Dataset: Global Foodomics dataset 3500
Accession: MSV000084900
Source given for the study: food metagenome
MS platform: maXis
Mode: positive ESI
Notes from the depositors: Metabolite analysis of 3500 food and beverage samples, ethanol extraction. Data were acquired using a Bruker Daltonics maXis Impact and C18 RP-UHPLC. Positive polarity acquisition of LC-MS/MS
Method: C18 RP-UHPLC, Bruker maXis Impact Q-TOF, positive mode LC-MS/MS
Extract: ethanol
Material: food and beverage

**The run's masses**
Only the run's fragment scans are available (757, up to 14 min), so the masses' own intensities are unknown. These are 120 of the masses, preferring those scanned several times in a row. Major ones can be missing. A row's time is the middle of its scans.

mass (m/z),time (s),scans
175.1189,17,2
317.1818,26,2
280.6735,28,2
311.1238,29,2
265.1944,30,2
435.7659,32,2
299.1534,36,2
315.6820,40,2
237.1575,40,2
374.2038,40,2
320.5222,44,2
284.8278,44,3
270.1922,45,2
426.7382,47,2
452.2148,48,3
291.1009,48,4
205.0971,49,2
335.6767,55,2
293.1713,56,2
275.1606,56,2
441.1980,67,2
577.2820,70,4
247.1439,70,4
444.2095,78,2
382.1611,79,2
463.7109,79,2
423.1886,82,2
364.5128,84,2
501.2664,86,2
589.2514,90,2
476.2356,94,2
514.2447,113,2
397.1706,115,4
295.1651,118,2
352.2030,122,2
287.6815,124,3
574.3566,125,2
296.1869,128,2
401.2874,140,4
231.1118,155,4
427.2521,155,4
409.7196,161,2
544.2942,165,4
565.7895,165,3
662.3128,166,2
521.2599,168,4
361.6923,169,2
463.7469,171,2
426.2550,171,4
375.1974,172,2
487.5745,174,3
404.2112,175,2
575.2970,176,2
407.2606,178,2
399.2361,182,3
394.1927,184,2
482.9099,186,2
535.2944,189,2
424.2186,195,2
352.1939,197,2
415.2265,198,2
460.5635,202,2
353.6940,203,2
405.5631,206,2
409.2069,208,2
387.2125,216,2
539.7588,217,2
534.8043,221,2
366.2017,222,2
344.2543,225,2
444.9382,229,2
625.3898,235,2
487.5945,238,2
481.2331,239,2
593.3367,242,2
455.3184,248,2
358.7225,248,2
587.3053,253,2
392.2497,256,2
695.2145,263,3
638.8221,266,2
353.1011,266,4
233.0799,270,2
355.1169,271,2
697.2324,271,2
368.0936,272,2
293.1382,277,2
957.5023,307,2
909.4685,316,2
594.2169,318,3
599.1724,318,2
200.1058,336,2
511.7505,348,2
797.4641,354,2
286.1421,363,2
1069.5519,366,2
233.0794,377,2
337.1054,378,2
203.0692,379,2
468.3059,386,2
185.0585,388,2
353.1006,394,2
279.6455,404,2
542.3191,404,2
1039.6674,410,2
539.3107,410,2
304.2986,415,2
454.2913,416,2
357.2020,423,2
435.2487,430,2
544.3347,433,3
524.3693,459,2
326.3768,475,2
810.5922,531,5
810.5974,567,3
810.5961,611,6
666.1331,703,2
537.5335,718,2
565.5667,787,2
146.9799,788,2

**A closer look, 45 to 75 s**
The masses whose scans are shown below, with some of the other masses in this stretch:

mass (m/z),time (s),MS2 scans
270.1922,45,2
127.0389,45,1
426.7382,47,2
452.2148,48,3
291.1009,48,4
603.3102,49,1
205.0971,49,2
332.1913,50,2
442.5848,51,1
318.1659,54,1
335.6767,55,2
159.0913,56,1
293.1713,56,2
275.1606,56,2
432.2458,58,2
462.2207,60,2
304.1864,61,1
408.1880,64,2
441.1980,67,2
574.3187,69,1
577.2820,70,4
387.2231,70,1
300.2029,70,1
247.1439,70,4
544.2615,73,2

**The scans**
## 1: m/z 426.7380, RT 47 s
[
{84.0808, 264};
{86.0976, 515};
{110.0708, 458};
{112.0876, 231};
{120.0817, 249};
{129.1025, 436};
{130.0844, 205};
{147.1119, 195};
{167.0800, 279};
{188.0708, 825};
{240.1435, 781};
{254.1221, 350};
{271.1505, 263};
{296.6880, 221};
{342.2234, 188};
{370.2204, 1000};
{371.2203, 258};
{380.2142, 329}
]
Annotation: Low-mass fragments fit 86.0976 C5H12N+, 84.0808 C5H10N+. Formula: undetermined. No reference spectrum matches.

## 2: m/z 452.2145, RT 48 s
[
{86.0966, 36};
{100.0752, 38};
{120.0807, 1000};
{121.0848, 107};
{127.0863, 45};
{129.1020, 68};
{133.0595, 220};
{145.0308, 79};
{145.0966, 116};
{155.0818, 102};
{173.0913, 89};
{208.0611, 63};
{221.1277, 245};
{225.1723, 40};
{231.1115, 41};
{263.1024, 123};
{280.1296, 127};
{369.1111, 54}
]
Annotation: Tentative composition C20H30N5O7+. This ion alone may not settle the call.
Peaks: 127.0863: C6H11N2O+; 133.0595: C4H9N2O3+; 145.0966: C6H13N2O2+; 155.0818: C7H11N2O2+; 173.0913: C7H13N2O3+; 221.1277: C12H17N2O2+; 225.1723: C11H21N4O+; 231.1115: C13H15N2O2+; 263.1024: C13H15N2O4+

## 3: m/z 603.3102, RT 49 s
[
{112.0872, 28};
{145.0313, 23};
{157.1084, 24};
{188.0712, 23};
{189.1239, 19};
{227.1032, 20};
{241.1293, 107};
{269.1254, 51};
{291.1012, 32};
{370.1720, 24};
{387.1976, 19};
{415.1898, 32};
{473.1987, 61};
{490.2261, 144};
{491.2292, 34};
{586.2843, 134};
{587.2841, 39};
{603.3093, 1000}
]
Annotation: Neutral losses: NH3 to 586.2843. Formula candidates: C28H47N2O12+, score 0.32. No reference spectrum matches.

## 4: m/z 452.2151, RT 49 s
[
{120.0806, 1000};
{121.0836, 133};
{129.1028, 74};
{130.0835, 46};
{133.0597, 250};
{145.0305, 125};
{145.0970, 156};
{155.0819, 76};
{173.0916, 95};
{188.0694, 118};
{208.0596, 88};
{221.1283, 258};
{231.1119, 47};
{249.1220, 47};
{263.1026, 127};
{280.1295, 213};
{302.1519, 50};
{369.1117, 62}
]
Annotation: Formula candidates: C25H30N3O5+, score 0.11. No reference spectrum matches.

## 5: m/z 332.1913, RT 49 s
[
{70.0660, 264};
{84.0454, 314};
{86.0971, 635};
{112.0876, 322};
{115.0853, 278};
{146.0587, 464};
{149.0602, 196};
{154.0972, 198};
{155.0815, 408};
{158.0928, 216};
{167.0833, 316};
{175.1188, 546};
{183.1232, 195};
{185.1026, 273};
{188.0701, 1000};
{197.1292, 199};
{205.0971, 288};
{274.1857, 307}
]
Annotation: Low-mass fragments fit 115.0853 C5H11N2O+, 86.0971 C5H12N+, 84.0454 C4H6NO+, 70.0660 C4H8N+. Formula: undetermined. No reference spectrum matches.

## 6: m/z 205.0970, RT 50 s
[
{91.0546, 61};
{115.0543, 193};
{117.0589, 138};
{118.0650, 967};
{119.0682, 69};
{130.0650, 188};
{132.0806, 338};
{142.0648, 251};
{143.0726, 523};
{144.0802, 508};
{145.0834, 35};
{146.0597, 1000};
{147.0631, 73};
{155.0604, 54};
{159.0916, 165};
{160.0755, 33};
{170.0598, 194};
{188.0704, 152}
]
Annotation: C11H12N2O2, seen as [M+H]+. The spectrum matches Tryptophan, NC(Cc1c[nH]c2ccccc12)C(=O)O (MSI level 2). Belongs to Indoles and derivatives.
Peaks: 91.0546: C7H7+; 115.0543: C9H7+ (loss of C2H6N2O2); 118.0650: C8H8N+ (piece *c1c[nH]c2ccccc12); 130.0650: C9H8N+ indolylmethyl (quinolinium); 132.0806: C9H10N+ (piece *Cc1c[nH]c2ccccc12); 142.0648: C10H8N+ (loss of CH5NO2); 144.0802: C10H10N+ (loss of CH3NO2); 146.0597: C9H8NO+ (loss of C2H5NO); 159.0916: C10H11N2+ tryptophan immonium; 170.0598: C11H8NO+ (loss of H2O + NH3); 188.0704: C11H10NO2+ (loss of NH3)

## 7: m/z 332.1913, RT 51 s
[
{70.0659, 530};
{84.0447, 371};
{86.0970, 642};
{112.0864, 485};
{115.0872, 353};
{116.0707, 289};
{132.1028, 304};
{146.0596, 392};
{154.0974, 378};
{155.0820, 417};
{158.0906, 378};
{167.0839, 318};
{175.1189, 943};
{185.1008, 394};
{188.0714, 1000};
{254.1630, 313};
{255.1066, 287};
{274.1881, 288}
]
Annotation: Low-mass fragments fit 116.0707 C5H10NO2+, 115.0872 C5H11N2O+, 86.0970 C5H12N+, 84.0447 C4H6NO+, 70.0659 C4H8N+. Formula: undetermined. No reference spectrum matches.

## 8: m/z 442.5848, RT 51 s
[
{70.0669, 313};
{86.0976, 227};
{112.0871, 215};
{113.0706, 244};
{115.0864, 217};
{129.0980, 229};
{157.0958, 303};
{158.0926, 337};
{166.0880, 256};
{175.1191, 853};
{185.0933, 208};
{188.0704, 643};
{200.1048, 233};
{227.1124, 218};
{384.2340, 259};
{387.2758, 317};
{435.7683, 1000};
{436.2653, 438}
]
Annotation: Low-mass fragments fit 115.0864 C5H11N2O+, 86.0976 C5H12N+. Formula: undetermined. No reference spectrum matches.

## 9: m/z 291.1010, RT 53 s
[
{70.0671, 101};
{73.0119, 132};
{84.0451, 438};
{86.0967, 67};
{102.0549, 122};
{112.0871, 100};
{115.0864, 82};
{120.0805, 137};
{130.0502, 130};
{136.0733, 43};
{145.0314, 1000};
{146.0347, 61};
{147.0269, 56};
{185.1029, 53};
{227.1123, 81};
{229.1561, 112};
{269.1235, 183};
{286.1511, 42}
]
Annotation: [M+H]+ of C11H18N2O5S; probably Glutamyl-S-allylcysteine, C=CCSCC(NC(=O)CCC(N)C(=O)O)C(=O)O or a near isomer. Class: Carboxylic acids and derivatives.
Peaks: 73.0119: C3H5S+; 84.0451: C4H6NO+; 86.0967: C5H12N+; 102.0549: C4H8NO2+; 115.0864: C5H11N2O+; 130.0502: C5H8NO3+; 145.0314: C6H9O2S+
Candidates for C11H18N2O5S [M+H]+, with the chance of each: 45% Glutamyl-S-allylcysteine, C=CCSCC(NC(=O)CCC(N)C(=O)O)C(=O)O; 28% CC=CSCC(NC(=O)CCC(N)C(=O)O)C(=O)O; 27% not listed

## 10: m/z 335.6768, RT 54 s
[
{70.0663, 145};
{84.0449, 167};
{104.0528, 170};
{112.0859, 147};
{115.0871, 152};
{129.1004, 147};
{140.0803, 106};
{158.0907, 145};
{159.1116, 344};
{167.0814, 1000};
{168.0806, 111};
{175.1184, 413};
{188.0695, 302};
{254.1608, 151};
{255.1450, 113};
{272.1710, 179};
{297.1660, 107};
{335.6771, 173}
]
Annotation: Low-mass fragments fit 115.0871 C5H11N2O+, 84.0449 C4H6NO+, 70.0663 C4H8N+. Formula: undetermined. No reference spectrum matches.

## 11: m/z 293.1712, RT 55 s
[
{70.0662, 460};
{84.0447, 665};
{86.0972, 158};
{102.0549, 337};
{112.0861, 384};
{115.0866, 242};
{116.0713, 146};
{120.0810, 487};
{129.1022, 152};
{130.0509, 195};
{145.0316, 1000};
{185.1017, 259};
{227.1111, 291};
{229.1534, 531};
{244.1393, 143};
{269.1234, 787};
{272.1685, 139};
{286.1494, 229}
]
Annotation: Neutral losses: CH2O2 + H2O to 229.1534. Low-mass fragments fit 116.0713 C5H10NO2+, 115.0866 C5H11N2O+, 102.0549 C4H8NO2+, 86.0972 C5H12N+, 84.0447 C4H6NO+, 70.0662 C4H8N+. Formula: undetermined. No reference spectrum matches.

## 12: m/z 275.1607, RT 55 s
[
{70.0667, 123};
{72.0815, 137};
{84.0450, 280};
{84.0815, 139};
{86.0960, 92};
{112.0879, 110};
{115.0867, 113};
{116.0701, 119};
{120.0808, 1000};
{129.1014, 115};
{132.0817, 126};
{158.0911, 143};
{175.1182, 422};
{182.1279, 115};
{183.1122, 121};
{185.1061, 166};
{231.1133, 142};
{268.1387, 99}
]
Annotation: Neutral losses: C8H13NO5 to 72.0815. Low-mass fragments fit 116.0701 C5H10NO2+, 115.0867 C5H11N2O+, 86.0960 C5H12N+, 84.0815 C5H10N+, 84.0450 C4H6NO+, 72.0815 C4H10N+, 70.0667 C4H8N+. Formula candidates: C12H23N2O5+, score 0.10. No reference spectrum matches.

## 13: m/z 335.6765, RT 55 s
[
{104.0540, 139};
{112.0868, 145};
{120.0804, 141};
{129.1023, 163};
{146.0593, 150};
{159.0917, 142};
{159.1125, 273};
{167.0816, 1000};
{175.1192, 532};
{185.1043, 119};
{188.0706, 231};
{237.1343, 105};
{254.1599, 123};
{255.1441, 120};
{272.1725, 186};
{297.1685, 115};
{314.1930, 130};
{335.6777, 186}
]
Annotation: Formula: undetermined. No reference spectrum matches.

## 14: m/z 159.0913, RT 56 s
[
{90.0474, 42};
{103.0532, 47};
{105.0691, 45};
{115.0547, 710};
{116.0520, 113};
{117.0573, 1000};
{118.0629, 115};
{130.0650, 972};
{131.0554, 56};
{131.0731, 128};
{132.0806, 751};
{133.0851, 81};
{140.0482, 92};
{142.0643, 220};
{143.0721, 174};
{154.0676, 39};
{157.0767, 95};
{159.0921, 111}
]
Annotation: Likely formula C10H10N2 ([M+H]+, ion C10H11N2+). Class: Indoles and derivatives.
Peaks: 103.0532: C8H7+ (loss of C2H4N2); 105.0691: C8H9+ (loss of C2H2N2); 115.0547: C9H7+ (loss of CH4N2); 130.0650: C9H8N+ (loss of CH3N); 132.0806: C9H10N+ (loss of HCN); 142.0643: C10H8N+ (loss of NH3); 159.0921: precursor
Candidates for C10H10N2 [M+H]+, with the chance of each: 39% 1,2,3,4-tetrahydropyrrolo[2,3-b]indole, c1ccc2c3c([nH]c2c1)NCC3; 10% 3-(aziridin-2-yl)-1H-indole, c1ccc2c(C3CN3)c[nH]c2c1; 6% 2-(1H-indol-3-yl)ethanimine, N=CCc1c[nH]c2ccccc12; 45% not listed

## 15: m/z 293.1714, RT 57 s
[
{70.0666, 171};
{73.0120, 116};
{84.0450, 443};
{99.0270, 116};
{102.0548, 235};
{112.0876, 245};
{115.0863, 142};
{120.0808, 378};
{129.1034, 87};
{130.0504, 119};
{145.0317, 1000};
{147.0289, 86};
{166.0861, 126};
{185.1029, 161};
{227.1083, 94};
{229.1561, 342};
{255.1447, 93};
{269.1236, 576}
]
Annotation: Neutral losses: CH2O2 + H2O to 229.1561. Low-mass fragments fit 115.0863 C5H11N2O+, 102.0548 C4H8NO2+, 84.0450 C4H6NO+, 70.0666 C4H8N+. Formula: undetermined. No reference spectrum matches.

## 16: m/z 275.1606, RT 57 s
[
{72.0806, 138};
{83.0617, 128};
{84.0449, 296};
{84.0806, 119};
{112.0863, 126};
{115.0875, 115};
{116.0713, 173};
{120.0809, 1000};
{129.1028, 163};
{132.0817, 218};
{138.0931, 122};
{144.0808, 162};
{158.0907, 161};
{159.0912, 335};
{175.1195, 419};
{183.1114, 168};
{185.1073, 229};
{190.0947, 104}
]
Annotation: Neutral losses: C8H13NO5 to 72.0806. Low-mass fragments fit 116.0713 C5H10NO2+, 115.0875 C5H11N2O+, 84.0806 C5H10N+, 84.0449 C4H6NO+, 83.0617 C4H7N2+, 72.0806 C4H10N+. Formula candidates: C12H23N2O5+, score 0.10. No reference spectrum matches.

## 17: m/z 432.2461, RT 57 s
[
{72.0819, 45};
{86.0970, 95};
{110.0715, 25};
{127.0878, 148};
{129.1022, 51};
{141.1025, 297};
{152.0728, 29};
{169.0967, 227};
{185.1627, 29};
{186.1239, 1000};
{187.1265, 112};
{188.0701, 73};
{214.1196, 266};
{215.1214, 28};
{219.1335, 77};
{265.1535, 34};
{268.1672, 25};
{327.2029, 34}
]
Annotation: Likely formula C18H33N5O7 ([M+H]+, ion C18H34N5O7+).
Peaks: 72.0819: C4H10N+; 86.0970: C5H12N+; 127.0878: C6H11N2O+; 141.1025: C7H13N2O+; 169.0967: C8H13N2O2+; 186.1239: C8H16N3O2+; 188.0701: C11H10NO2+; 219.1335: C9H19N2O4+
Candidates for C18H33N5O7 [M+H]+, with the chance of each: 12% CC(C)CC(NC(=O)C(NC(=O)C(N)CC(N)=O)C(C)C)C(=O)NC(CO)C(=O)O (in silico); 88% not listed

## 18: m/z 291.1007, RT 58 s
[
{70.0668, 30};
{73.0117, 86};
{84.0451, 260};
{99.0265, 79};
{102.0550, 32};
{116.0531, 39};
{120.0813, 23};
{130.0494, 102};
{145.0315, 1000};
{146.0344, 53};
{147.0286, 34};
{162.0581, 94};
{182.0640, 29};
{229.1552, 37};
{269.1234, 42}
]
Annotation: [M+H]+ of C11H18N2O5S; best candidate, uncertain: CC=CSCC(NC(=O)CCC(N)C(=O)O)C(=O)O. Class: Carboxylic acids and derivatives.
Peaks: 73.0117: C3H5S+; 84.0451: C4H6NO+; 99.0265: C5H7S+; 130.0494: C5H8NO3+; 145.0315: C6H9O2S+; 162.0581: C6H12NO2S+
Candidates for C11H18N2O5S [M+H]+, with the chance of each: 63% CC=CSCC(NC(=O)CCC(N)C(=O)O)C(=O)O; 37% not listed

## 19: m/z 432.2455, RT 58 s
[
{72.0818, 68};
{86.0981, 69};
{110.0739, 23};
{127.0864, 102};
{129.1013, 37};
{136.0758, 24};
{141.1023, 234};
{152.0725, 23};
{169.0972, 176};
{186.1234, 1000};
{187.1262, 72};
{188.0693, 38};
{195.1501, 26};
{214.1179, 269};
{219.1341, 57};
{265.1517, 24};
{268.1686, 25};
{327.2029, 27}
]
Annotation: Likely formula C18H33N5O7 ([M+H]+, ion C18H34N5O7+).
Peaks: 72.0818: C4H10N+; 86.0981: C5H12N+; 127.0864: C6H11N2O+; 141.1023: C7H13N2O+; 169.0972: C8H13N2O2+; 186.1234: C8H16N3O2+; 214.1179: C9H16N3O3+; 219.1341: C9H19N2O4+
Candidates for C18H33N5O7 [M+H]+, with the chance of each: 12% CC(C)CC(NC(=O)C(NC(=O)C(N)CC(N)=O)C(C)C)C(=O)NC(CO)C(=O)O (in silico); 88% not listed

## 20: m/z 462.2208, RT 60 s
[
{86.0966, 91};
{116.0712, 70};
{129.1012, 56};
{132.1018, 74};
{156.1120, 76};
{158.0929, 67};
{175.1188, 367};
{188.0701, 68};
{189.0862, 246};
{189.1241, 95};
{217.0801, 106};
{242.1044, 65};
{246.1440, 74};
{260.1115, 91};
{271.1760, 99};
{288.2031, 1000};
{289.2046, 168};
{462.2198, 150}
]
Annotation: Low-mass fragments fit 116.0712 C5H10NO2+, 86.0966 C5H12N+. Formula candidates: C23H32N3O7+, score 0.08. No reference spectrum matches.

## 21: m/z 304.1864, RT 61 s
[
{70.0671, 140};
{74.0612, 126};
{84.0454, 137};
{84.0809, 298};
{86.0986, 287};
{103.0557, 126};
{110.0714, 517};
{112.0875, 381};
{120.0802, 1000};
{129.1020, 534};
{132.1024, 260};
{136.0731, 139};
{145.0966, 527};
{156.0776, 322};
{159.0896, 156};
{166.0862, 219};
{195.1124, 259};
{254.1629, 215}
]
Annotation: Likely formula C13H25N3O5 ([M+H]+, ion C13H26N3O5+). A better scan would help confirm this.
Peaks: 74.0612: C3H8NO+; 84.0454: C4H6NO+; 84.0809: C5H10N+; 103.0557: C8H7+; 110.0714: C5H8N3+; 112.0875: C5H10N3+; 132.1024: C6H14NO2+; 145.0966: C6H13N2O2+; 159.0896: C10H11N2+; 166.0862: C9H12NO2+; 195.1124: C10H15N2O2+
Candidates for C13H25N3O5 [M+H]+, with the chance of each: 8% Thr-Ala-Leu, CC(C)CC(NC(=O)C(C)NC(=O)C(N)C(C)O)C(=O)O; 8% Thr-Ala-Ile, CCC(C)C(NC(=O)C(C)NC(=O)C(N)C(C)O)C(=O)O; 84% not listed

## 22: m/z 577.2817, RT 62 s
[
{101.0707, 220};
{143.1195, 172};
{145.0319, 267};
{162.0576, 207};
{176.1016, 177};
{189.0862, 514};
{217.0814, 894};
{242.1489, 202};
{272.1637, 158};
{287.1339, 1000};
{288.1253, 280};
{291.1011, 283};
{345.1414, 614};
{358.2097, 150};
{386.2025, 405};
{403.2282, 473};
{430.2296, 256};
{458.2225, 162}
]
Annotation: Low-mass fragments fit 101.0707 C4H9N2O+. Formula candidates: C32H41N4O4S+, score 0.08. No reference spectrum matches.

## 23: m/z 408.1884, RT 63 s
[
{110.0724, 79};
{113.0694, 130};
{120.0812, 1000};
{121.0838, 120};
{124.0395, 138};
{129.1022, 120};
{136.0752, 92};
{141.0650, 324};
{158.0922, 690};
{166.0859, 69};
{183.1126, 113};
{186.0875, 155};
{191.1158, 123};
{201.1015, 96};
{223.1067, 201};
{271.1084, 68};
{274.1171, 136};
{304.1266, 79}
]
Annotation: Formula candidates: C23H26N3O4+, score 0.11. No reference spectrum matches.

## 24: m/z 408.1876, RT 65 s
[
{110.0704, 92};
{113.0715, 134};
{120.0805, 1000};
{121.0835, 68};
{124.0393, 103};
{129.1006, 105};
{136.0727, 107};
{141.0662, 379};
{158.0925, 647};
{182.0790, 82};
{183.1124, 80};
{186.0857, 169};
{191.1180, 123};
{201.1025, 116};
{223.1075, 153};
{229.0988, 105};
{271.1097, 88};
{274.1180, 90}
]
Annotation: Low-mass fragments fit 113.0715 C5H9N2O+. Formula: undetermined. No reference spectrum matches.

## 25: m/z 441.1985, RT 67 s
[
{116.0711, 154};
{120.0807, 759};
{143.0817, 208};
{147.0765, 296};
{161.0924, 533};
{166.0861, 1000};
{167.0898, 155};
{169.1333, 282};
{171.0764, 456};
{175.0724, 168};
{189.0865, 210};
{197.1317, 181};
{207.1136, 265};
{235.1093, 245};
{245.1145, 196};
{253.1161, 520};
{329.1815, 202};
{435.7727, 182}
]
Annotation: Low-mass fragments fit 116.0711 C5H10NO2+. Formula: undetermined. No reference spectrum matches.

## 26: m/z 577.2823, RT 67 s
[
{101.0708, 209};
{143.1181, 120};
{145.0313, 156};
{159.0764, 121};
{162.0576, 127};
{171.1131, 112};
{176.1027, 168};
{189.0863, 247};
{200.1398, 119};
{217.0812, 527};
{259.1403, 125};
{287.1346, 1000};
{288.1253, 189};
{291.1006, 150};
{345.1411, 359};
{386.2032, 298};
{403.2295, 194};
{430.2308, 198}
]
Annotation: Low-mass fragments fit 101.0708 C4H9N2O+. Formula candidates: C32H41N4O4S+, score 0.10. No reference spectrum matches.

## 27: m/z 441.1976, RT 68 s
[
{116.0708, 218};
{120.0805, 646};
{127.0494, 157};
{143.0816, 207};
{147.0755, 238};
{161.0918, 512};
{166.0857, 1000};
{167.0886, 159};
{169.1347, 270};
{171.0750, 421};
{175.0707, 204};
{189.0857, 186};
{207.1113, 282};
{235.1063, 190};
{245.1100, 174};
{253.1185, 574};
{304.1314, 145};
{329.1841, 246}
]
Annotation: Low-mass fragments fit 116.0708 C5H10NO2+. Formula: undetermined. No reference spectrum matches.

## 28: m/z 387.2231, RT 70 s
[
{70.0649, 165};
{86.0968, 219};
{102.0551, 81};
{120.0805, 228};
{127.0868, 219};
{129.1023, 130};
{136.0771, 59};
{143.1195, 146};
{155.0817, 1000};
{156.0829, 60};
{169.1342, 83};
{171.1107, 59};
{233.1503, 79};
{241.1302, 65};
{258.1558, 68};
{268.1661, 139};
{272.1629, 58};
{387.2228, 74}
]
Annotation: Tentative composition C17H31N4O6+. A better scan would help confirm this.
Peaks: 70.0649: C4H8N+; 86.0968: C5H12N+; 102.0551: C4H8NO2+; 127.0868: C6H11N2O+; 136.0771: C8H10NO+; 143.1195: C7H15N2O+; 155.0817: C7H11N2O2+; 169.1342: C9H17N2O+; 171.1107: C8H15N2O2+; 233.1503: C10H21N2O4+; 268.1661: C13H22N3O3+; 387.2228: precursor

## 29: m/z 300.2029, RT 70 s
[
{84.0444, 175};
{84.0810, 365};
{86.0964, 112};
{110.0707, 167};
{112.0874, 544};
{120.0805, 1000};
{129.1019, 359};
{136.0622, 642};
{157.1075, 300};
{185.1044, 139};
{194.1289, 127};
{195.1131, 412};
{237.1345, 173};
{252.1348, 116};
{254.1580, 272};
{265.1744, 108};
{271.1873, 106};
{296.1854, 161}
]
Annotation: Low-mass fragments fit 86.0964 C5H12N+, 84.0810 C5H10N+. Formula: undetermined. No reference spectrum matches.

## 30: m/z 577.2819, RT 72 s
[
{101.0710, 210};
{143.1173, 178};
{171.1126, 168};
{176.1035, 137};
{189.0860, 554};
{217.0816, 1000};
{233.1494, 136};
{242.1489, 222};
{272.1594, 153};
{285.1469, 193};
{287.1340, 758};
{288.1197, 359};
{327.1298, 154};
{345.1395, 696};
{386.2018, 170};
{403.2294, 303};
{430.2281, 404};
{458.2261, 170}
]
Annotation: Low-mass fragments fit 101.0710 C4H9N2O+. Formula: undetermined. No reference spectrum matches.

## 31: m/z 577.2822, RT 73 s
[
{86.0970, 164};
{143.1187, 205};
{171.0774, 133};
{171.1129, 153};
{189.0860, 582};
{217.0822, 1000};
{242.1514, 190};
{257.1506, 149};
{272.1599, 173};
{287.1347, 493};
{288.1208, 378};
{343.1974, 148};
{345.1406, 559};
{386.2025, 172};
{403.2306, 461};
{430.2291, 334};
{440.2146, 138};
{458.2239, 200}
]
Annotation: Low-mass fragments fit 86.0970 C5H12N+. Formula: undetermined. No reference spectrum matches.

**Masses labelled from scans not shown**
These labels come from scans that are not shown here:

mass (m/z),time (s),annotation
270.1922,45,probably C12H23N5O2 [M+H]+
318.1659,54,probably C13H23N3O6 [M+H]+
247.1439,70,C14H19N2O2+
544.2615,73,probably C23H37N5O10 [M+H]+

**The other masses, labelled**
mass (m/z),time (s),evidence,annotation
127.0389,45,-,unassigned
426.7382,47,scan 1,unassigned
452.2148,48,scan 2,tentatively C20H30N5O7+
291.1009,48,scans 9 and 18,"likely Glutamyl-S-allylcysteine or an isomer, C11H18N2O5S [M+H]+"
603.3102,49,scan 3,unassigned
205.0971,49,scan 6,"putatively Tryptophan, C11H12N2O2 [M+H]+"
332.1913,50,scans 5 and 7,unassigned
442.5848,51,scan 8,unassigned
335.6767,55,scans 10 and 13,unassigned
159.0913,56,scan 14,probably C10H10N2 [M+H]+
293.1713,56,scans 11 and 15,unassigned
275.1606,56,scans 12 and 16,unassigned
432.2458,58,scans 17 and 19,probably C18H33N5O7 [M+H]+
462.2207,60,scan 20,unassigned
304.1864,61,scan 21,probably C13H25N3O5 [M+H]+
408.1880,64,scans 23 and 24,unassigned
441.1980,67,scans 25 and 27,unassigned
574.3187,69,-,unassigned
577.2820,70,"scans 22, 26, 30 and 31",unassigned
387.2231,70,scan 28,tentatively C17H31N4O6+
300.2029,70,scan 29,unassigned